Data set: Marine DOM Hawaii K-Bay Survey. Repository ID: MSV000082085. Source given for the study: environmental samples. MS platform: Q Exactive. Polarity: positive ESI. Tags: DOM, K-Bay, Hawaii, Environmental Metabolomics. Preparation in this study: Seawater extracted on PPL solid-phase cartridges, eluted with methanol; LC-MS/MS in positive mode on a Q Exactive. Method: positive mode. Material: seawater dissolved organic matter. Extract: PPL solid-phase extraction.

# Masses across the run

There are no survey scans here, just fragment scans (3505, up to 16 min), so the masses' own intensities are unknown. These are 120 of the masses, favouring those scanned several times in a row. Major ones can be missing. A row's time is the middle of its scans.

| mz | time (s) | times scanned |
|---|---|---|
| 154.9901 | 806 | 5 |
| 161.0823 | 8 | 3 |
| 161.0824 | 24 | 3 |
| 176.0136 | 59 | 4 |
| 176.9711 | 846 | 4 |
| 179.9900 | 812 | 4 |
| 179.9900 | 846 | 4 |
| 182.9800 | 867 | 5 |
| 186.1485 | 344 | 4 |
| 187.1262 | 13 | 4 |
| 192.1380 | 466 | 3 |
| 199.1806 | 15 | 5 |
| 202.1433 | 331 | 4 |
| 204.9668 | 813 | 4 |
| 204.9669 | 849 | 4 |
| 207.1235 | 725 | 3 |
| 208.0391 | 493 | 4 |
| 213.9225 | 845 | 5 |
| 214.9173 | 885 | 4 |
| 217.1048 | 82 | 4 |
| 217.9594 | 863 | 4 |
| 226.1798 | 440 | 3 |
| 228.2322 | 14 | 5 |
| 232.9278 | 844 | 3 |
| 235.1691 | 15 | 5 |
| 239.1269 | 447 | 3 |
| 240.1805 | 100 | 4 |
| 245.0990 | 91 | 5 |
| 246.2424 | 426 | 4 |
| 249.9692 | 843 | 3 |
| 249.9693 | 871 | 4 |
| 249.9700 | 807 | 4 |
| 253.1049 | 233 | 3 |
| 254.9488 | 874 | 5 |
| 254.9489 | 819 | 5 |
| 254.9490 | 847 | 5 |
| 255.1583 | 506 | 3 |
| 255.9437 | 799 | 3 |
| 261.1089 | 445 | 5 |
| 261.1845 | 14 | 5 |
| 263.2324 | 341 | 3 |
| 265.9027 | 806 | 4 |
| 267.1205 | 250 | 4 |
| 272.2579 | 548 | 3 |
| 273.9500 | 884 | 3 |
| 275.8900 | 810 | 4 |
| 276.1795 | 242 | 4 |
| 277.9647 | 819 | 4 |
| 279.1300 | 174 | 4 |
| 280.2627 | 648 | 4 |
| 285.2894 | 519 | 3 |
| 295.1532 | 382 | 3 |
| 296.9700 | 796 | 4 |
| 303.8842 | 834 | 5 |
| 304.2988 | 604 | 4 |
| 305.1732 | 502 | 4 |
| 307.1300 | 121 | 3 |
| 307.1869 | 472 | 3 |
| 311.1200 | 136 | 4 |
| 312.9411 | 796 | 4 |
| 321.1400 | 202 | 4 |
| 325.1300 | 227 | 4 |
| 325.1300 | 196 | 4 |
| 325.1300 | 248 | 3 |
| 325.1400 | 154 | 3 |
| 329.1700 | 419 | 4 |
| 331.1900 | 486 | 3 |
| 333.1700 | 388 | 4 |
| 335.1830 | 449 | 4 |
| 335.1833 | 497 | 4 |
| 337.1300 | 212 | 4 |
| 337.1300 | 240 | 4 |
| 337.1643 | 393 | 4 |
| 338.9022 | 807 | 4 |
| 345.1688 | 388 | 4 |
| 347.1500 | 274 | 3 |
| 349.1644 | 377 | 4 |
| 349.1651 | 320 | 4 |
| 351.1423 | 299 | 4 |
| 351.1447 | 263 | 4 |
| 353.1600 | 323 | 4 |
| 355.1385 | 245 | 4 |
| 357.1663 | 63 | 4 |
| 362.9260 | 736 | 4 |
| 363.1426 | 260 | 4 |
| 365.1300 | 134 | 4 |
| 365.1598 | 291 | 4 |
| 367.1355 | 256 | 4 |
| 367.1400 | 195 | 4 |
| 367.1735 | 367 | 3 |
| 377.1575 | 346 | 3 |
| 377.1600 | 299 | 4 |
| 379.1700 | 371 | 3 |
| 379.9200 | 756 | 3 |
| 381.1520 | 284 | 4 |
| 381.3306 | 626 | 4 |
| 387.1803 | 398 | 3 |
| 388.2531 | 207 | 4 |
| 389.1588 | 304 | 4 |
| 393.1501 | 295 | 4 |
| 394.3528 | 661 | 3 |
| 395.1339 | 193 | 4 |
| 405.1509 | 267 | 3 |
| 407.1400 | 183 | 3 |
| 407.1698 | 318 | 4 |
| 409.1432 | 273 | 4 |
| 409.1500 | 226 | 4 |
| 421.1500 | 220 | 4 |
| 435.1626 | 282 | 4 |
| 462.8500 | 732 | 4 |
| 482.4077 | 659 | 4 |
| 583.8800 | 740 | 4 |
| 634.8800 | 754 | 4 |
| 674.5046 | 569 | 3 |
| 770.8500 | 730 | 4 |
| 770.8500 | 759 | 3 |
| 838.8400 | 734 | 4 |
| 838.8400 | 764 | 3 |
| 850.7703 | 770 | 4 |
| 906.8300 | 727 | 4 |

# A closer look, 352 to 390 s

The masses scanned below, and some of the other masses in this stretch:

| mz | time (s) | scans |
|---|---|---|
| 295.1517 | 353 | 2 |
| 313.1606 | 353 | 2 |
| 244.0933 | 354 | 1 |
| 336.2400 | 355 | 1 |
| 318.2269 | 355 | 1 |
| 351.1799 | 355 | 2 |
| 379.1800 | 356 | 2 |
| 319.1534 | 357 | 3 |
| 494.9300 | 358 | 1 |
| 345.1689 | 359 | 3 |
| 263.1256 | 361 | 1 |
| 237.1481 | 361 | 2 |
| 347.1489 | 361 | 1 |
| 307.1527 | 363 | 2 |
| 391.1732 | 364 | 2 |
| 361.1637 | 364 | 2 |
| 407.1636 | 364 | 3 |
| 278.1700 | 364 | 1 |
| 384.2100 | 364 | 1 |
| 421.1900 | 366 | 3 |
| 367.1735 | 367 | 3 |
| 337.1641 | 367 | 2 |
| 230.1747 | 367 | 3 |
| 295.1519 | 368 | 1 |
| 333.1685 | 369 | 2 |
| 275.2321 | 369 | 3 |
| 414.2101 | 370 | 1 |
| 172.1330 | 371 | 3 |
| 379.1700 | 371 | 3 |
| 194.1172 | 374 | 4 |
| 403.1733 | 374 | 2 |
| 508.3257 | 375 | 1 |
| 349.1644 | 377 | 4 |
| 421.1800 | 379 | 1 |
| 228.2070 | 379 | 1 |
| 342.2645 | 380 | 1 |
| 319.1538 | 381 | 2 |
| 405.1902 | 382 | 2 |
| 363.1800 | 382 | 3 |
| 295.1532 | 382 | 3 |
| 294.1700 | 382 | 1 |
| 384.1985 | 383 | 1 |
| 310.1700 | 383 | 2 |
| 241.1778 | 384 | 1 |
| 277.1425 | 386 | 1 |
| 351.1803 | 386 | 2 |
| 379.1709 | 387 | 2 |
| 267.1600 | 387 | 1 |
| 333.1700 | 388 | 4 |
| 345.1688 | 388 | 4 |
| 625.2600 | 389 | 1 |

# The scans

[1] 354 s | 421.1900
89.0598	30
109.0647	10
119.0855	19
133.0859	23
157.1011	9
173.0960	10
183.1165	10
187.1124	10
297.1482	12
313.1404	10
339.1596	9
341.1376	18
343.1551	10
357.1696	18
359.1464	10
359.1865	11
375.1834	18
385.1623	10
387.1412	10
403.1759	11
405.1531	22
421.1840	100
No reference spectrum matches. No confident formula. Precursor loses CH2O2 to 375.1834. By mass alone: 157.1011 C12H13+, 119.0855 C9H11+, 89.0598 C4H9O2+. Commonly read as 89.0598 (polyethylene glycol unit), though other structures fit.

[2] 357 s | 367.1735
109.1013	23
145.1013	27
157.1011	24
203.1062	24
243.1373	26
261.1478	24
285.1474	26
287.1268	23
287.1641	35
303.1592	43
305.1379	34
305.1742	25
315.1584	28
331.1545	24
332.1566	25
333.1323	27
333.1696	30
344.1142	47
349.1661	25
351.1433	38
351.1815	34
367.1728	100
Ion C19H27O7+, likely [M+H]+ of C19H26O7; structure open. This scan alone may not settle the call.
Assigned peaks: 109.1013 C8H13+; 145.1013 C11H13+; 157.1011 C12H13+; 203.1062 C13H15O2+; 243.1373 C16H19O2+; 261.1478 C16H21O3+; 285.1474 C18H21O3+; 287.1268 C17H19O4+; 287.1641 C18H23O3+; 303.1592 C18H23O4+; 305.1379 C17H21O5+; 305.1742 C18H25O4+; 331.1545 C19H23O5+; 333.1323 C18H21O6+; 349.1661 C19H25O6+; 351.1433 C18H23O7+; 367.1728 C19H27O7+ precursor

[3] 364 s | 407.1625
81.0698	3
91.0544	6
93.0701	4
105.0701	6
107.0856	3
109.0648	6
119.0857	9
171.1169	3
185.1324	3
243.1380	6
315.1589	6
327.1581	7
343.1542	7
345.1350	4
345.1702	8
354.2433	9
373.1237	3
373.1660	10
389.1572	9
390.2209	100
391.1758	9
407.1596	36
Tentative composition C22H28ClO5+. This scan alone may not settle the call. Some main peaks are unassigned, so the spectrum may be mixed.

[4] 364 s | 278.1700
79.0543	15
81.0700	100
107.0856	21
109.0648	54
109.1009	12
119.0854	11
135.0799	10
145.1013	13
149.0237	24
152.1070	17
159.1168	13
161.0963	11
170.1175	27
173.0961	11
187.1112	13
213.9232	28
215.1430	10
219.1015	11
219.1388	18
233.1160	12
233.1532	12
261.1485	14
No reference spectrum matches. Tentative formulas, best first: C11H24N3O5+ 0.08. By mass alone: 159.1168 C12H15+, 145.1013 C11H13+, 119.0854 C9H11+, 109.1009 C8H13+, 107.0856 C8H11+, 81.0700 C6H9+, 79.0543 C6H7+.

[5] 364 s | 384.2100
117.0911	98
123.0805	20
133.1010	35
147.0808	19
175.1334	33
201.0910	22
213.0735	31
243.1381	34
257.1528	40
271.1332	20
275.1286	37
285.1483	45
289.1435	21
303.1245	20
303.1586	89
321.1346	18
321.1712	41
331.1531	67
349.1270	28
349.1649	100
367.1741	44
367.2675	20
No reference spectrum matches. No confident formula. By mass alone: 133.1010 C10H13+.

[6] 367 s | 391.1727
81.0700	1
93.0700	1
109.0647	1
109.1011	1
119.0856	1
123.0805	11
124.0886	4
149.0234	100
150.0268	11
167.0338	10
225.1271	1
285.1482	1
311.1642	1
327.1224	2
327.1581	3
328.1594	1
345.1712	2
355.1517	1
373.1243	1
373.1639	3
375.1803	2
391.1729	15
Ion C21H27O7+, likely [M+H]+ of C21H26O7; structure open.
Assigned peaks: 123.0805 C8H11O+; 149.0234 C8H5O3+; 167.0338 C8H7O4+; 391.1729 C21H27O7+ precursor

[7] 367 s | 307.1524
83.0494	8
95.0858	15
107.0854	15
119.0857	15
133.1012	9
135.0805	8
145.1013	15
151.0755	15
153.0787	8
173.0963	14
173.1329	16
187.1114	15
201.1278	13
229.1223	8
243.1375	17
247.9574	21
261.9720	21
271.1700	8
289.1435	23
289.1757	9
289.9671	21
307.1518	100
Tentative composition C17H23O5+.
Possible structures for C17H22O5 [M+H]+ (probability): Arnicolide A, CC(=O)OC1C2C(CC(C)C3C=CC(=O)C31C)OC(=O)C2C, p=0.14; CC(=O)OC1CC2(C)CCC3C(C)C(=O)OC3C2=C(C)C1=O, p=0.04; other, p=0.82
Assigned peaks: 83.0494 C5H7O+; 95.0858 C7H11+; 107.0854 C8H11+; 119.0857 C9H11+; 133.1012 C10H13+; 135.0805 C9H11O+; 145.1013 C11H13+; 151.0755 C9H11O2+; 173.0963 C12H13O+; 173.1329 C13H17+; 187.1114 C13H15O+; 201.1278 C14H17O+; 229.1223 C15H17O2+; 243.1375 C16H19O2+; 289.1435 C17H21O4+; 307.1518 C17H23O5+ precursor

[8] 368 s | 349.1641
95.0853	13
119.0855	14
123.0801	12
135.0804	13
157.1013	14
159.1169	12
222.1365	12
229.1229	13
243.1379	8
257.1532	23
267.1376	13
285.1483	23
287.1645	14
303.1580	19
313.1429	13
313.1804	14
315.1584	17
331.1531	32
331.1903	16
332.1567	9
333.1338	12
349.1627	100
Ion C19H25O6+, likely [M+H]+ of C19H24O6; structure open.
Assigned peaks: 95.0853 C7H11+; 119.0855 C9H11+; 123.0801 C8H11O+; 135.0804 C9H11O+; 157.1013 C12H13+; 159.1169 C12H15+; 229.1229 C15H17O2+; 243.1379 C16H19O2+; 257.1532 C17H21O2+; 267.1376 C18H19O2+; 285.1483 C18H21O3+; 287.1645 C18H23O3+; 303.1580 C18H23O4+; 313.1429 C19H21O4+; 331.1531 C19H23O5+; 333.1338 C18H21O6+; 349.1627 C19H25O6+ precursor

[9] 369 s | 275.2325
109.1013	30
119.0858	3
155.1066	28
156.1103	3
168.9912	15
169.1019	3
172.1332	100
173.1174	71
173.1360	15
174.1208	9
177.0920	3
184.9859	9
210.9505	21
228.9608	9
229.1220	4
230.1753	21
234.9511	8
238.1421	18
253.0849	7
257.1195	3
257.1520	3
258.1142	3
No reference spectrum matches. Tentative formulas, best first: C14H31N2O3+ 0.11. Precursor loses C2H7N to 230.1753.

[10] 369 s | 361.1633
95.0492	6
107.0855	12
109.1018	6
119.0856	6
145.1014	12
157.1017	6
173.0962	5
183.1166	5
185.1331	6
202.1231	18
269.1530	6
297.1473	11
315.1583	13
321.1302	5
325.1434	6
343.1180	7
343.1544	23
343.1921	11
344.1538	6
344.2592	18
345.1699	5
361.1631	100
Ion C20H25O6+, likely [M+H]+ of C20H24O6; structure open.
Assigned peaks: 95.0492 C6H7O+; 107.0855 C8H11+; 109.1018 C8H13+; 119.0856 C9H11+; 145.1014 C11H13+; 157.1017 C12H13+; 173.0962 C12H13O+; 183.1166 C14H15+; 185.1331 C14H17+; 269.1530 C18H21O2+; 297.1473 C19H21O3+; 315.1583 C19H23O4+; 325.1434 C20H21O4+; 343.1544 C20H23O5+; 361.1631 C20H25O6+ precursor

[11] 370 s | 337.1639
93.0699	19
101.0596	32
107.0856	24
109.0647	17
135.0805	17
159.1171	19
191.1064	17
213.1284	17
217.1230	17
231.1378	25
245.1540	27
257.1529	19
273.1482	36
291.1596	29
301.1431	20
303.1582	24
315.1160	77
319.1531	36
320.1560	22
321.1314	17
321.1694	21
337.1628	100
Ion C18H25O6+, likely [M+H]+ of C18H24O6; structure open.
Assigned peaks: 93.0699 C7H9+; 101.0596 C5H9O2+; 107.0856 C8H11+; 109.0647 C7H9O+; 135.0805 C9H11O+; 159.1171 C12H15+; 191.1064 C12H15O2+; 213.1284 C15H17O+; 217.1230 C14H17O2+; 231.1378 C15H19O2+; 245.1540 C16H21O2+; 257.1529 C17H21O2+; 273.1482 C17H21O3+; 291.1596 C17H23O4+; 301.1431 C18H21O4+; 319.1531 C18H23O5+; 321.1314 C17H21O6+; 337.1628 C18H25O6+ precursor

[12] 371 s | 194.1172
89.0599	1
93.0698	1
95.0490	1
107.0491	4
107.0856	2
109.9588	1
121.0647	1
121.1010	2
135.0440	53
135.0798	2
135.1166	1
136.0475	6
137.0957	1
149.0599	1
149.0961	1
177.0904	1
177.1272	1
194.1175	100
Ion formula C11H16NO2+; adduct and structure open.
Assigned peaks: 107.0491 C7H7O+; 107.0856 C8H11+; 135.0440 C8H7O2+; 135.0798 C9H11O+; 194.1175 C11H16NO2+ precursor

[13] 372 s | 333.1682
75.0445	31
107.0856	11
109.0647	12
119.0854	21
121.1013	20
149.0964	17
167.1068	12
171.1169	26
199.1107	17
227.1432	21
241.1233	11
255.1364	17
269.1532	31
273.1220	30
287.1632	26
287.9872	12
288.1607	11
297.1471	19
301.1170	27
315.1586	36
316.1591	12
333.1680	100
Ion formula C19H25O5+; adduct and structure open.
Assigned peaks: 75.0445 C3H7O2+; 107.0856 C8H11+; 109.0647 C7H9O+; 119.0854 C9H11+; 121.1013 C9H13+; 149.0964 C10H13O+; 167.1068 C10H15O2+; 171.1169 C13H15+; 199.1107 C14H15O+; 227.1432 C16H19O+; 241.1233 C16H17O2+; 255.1364 C17H19O2+; 269.1532 C18H21O2+; 287.1632 C18H23O3+; 297.1471 C19H21O3+; 315.1586 C19H23O4+; 333.1680 C19H25O5+ precursor

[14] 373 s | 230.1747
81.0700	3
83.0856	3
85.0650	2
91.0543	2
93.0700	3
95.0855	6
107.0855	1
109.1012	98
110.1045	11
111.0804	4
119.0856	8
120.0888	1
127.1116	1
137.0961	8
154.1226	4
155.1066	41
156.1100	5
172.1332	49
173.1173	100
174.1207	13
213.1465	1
Ion formula C12H24NO3+; adduct and structure open.
Assigned peaks: 95.0855 C7H11+; 109.1012 C8H13+; 119.0856 C9H11+; 137.0961 C9H13O+; 155.1066 C9H15O2+; 172.1332 C9H18NO2+; 173.1173 C9H17O3+

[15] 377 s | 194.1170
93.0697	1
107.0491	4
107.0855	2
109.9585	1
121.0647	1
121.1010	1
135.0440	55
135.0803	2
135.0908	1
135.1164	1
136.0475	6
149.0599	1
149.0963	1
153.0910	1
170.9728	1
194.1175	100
Ion formula C11H16NO2+; adduct and structure open.
Assigned peaks: 107.0491 C7H7O+; 135.0440 C8H7O2+; 194.1175 C11H16NO2+ precursor

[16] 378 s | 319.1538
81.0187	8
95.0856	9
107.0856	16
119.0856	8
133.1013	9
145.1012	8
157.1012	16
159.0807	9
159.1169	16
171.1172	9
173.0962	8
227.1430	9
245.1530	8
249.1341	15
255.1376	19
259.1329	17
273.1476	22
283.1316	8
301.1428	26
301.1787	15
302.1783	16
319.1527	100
Ion formula C18H23O5+; adduct and structure open.
Assigned peaks: 95.0856 C7H11+; 107.0856 C8H11+; 119.0856 C9H11+; 133.1013 C10H13+; 145.1012 C11H13+; 157.1012 C12H13+; 159.0807 C11H11O+; 159.1169 C12H15+; 171.1172 C13H15+; 173.0962 C12H13O+; 227.1430 C16H19O+; 245.1530 C16H21O2+; 255.1376 C17H19O2+; 259.1329 C16H19O3+; 273.1476 C17H21O3+; 283.1316 C18H19O3+; 301.1428 C18H21O4+; 319.1527 C18H23O5+ precursor

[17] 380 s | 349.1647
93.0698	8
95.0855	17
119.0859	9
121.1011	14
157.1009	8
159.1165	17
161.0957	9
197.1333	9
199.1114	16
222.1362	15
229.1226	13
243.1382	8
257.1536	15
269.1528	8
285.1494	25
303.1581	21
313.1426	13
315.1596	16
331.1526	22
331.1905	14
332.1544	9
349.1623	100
Ion formula C19H25O6+; adduct and structure open.
Assigned peaks: 93.0698 C7H9+; 95.0855 C7H11+; 119.0859 C9H11+; 121.1011 C9H13+; 157.1009 C12H13+; 159.1165 C12H15+; 161.0957 C11H13O+; 197.1333 C15H17+; 199.1114 C14H15O+; 229.1226 C15H17O2+; 243.1382 C16H19O2+; 257.1536 C17H21O2+; 269.1528 C18H21O2+; 285.1494 C18H21O3+; 303.1581 C18H23O4+; 313.1426 C19H21O4+; 331.1526 C19H23O5+; 349.1623 C19H25O6+ precursor

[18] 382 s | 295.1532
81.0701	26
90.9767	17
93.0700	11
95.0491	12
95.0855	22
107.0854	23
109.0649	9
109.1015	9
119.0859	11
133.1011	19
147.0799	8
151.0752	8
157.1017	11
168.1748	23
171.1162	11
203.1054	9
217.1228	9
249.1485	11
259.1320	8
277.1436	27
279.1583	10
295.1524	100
Ion C16H23O5+, likely [M+H]+ of C16H22O5; structure open.
Possible structures for C16H22O5 [M+H]+ (probability): CC1=C(C=O)OC2OC3(C)CCC4C(C)CCC1C24OO3, p=0.15; COC1OC2C=C(C)CCC3OC3(C)CC3OC(=O)C1C23, p=0.06; CC1CCC23C(C)C(=O)OC4OC5(C)CCC1(C2OO5)C43, p=0.05; other, p=0.74
Assigned peaks: 81.0701 C6H9+; 93.0700 C7H9+; 95.0491 C6H7O+; 95.0855 C7H11+; 107.0854 C8H11+; 109.0649 C7H9O+; 109.1015 C8H13+; 119.0859 C9H11+; 133.1011 C10H13+; 147.0799 C10H11O+; 151.0752 C9H11O2+; 157.1017 C12H13+; 171.1162 C13H15+; 203.1054 C13H15O2+; 217.1228 C14H17O2+; 249.1485 C15H21O3+; 259.1320 C16H19O3+; 277.1436 C16H21O4+; 295.1524 C16H23O5+ precursor

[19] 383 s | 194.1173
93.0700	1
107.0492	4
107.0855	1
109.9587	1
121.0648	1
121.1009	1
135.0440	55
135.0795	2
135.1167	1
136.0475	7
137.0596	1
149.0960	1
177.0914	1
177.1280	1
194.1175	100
Ion formula C11H16NO2+; adduct and structure open.
Assigned peaks: 107.0492 C7H7O+; 135.0440 C8H7O2+; 194.1175 C11H16NO2+ precursor

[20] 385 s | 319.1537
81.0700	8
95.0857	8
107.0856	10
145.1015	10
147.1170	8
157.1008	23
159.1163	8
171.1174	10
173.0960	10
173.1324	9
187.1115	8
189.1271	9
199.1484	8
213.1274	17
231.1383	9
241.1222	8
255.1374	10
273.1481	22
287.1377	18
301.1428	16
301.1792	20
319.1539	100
Ion formula C18H23O5+; adduct and structure open.
Possible structures for C18H22O5 [M+H]+ (probability): Laurycolactone A, CC1=CC(=O)C2(C)C1CC(=O)C1(C)C3C(=O)OC(C3C)C(O)C21, p=0.15; 3-hydroxy-5,17-dioxo-4,5-secoestra-2,10-diene-3-oic acid, CC12CCC3C(=CC=C(O)C(=O)O)C(=O)CCC3C1CCC2=O, p=0.07; other, p=0.78
Assigned peaks: 81.0700 C6H9+; 95.0857 C7H11+; 107.0856 C8H11+; 145.1015 C11H13+; 147.1170 C11H15+; 157.1008 C12H13+; 159.1163 C12H15+; 171.1174 C13H15+; 173.0960 C12H13O+; 173.1324 C13H17+; 187.1115 C13H15O+; 189.1271 C13H17O+; 199.1484 C15H19+; 213.1274 C15H17O+; 231.1383 C15H19O2+; 241.1222 C16H17O2+; 255.1374 C17H19O2+; 273.1481 C17H21O3+; 301.1428 C18H21O4+; 319.1539 C18H23O5+ precursor

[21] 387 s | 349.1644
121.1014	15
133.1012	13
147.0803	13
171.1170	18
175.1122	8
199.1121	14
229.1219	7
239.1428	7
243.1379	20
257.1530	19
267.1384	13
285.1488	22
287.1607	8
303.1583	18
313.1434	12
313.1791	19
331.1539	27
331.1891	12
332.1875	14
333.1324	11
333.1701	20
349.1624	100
Ion formula C19H25O6+; adduct and structure open.
Assigned peaks: 121.1014 C9H13+; 133.1012 C10H13+; 147.0803 C10H11O+; 171.1170 C13H15+; 175.1122 C12H15O+; 199.1121 C14H15O+; 229.1219 C15H17O2+; 239.1428 C17H19O+; 243.1379 C16H19O2+; 257.1530 C17H21O2+; 267.1384 C18H19O2+; 285.1488 C18H21O3+; 303.1583 C18H23O4+; 313.1434 C19H21O4+; 331.1539 C19H23O5+; 333.1324 C18H21O6+; 349.1624 C19H25O6+ precursor

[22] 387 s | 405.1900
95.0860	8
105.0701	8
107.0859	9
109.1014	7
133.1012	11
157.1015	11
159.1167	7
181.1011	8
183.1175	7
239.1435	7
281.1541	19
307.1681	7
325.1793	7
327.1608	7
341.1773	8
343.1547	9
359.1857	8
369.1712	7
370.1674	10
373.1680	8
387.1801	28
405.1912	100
Ion C22H29O7+, likely [M+H]+ of C22H28O7; structure open.
Assigned peaks: 95.0860 C7H11+; 105.0701 C8H9+; 107.0859 C8H11+; 109.1014 C8H13+; 133.1012 C10H13+; 157.1015 C12H13+; 159.1167 C12H15+; 181.1011 C14H13+; 183.1175 C14H15+; 239.1435 C17H19O+; 281.1541 C19H21O2+; 307.1681 C21H23O2+; 325.1793 C21H25O3+; 327.1608 C20H23O4+; 341.1773 C21H25O4+; 343.1547 C20H23O5+; 359.1857 C21H27O5+; 369.1712 C22H25O5+; 387.1801 C22H27O6+; 405.1912 C22H29O7+ precursor

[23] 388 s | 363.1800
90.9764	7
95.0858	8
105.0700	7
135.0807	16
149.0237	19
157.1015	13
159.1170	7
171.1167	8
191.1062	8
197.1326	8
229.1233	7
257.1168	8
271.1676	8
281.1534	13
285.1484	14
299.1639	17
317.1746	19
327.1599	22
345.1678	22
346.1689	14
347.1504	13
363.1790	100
Ion formula C20H27O6+; adduct and structure open.
Assigned peaks: 95.0858 C7H11+; 105.0700 C8H9+; 135.0807 C9H11O+; 149.0237 C8H5O3+; 157.1015 C12H13+; 159.1170 C12H15+; 171.1167 C13H15+; 191.1062 C12H15O2+; 197.1326 C15H17+; 229.1233 C15H17O2+; 257.1168 C16H17O3+; 271.1676 C18H23O2+; 281.1534 C19H21O2+; 285.1484 C18H21O3+; 299.1639 C19H23O3+; 317.1746 C19H25O4+; 327.1599 C20H23O4+; 345.1678 C20H25O5+; 347.1504 C19H23O6+; 363.1790 C20H27O6+ precursor

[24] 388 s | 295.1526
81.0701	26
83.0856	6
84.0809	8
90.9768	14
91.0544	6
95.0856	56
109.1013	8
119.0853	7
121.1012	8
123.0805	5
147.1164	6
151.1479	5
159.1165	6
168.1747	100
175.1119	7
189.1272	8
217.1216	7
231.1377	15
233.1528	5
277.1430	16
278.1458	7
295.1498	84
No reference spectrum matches. No confident formula. Precursor loses H2O to 277.1430, CH2O2 + H2O to 231.1377. By mass alone: 159.1165 C12H15+, 151.1479 C11H19+, 147.1164 C11H15+, 121.1012 C9H13+, 119.0853 C9H11+, 109.1013 C8H13+, 95.0856 C7H11+, 91.0544 C7H7+, 84.0809 C5H10N+, 83.0856 C6H11+, 81.0701 C6H9+.

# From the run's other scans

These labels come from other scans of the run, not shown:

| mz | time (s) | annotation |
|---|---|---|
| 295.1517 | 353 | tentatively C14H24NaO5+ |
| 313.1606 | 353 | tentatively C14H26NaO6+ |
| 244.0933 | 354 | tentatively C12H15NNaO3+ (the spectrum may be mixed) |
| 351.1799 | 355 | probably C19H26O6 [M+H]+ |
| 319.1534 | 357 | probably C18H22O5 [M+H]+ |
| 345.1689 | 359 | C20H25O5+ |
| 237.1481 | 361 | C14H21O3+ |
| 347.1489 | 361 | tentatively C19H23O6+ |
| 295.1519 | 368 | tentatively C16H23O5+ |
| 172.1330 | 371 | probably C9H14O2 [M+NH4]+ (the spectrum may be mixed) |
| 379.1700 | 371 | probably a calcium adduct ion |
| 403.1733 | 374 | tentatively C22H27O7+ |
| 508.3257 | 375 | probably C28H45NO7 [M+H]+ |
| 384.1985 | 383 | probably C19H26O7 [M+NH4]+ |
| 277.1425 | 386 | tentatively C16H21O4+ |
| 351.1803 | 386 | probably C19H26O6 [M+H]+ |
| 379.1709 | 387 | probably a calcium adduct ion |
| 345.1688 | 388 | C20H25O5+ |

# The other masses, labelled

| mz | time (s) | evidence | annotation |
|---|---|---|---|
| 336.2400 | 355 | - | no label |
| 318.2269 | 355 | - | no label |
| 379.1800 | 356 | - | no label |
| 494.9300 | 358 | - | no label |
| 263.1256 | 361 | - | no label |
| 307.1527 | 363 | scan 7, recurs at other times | tentatively C17H23O5+ (perhaps background, or a peak's tail) |
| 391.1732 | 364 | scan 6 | probably C21H26O7 [M+H]+ |
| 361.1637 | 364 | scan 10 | probably C20H24O6 [M+H]+ |
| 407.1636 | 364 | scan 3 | tentatively C22H28ClO5+ (the spectrum may be mixed) |
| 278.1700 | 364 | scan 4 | no label |
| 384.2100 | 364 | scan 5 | no label |
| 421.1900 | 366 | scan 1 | no label |
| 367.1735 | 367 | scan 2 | probably C19H26O7 [M+H]+ |
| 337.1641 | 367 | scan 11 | probably C18H24O6 [M+H]+ |
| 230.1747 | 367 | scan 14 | C12H24NO3+ |
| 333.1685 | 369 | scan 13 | C19H25O5+ |
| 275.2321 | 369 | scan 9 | no label |
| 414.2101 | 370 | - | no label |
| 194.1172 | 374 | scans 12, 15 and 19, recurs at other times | C11H16NO2+ (perhaps background, or a peak's tail) |
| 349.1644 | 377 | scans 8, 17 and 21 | probably C19H24O6 [M+H]+ |
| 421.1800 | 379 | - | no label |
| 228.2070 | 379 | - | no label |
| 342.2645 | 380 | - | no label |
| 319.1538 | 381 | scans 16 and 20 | C18H23O5+ |
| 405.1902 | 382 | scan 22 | probably C22H28O7 [M+H]+ |
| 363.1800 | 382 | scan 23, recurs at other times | C20H27O6+ (perhaps background, or a peak's tail) |
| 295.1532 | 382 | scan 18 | probably C16H22O5 [M+H]+ |
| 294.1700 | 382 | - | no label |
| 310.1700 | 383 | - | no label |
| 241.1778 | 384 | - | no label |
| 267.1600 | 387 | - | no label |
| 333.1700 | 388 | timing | probably [M+H-H2O]+ of the molecule that gives 351.1803 (C19H26O6) |
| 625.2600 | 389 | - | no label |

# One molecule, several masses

- At 386 s, 2 masses probably come from one molecule, C19H26O6: 351.1803 [M+H]+ and 333.1700 [M+H-H2O]+.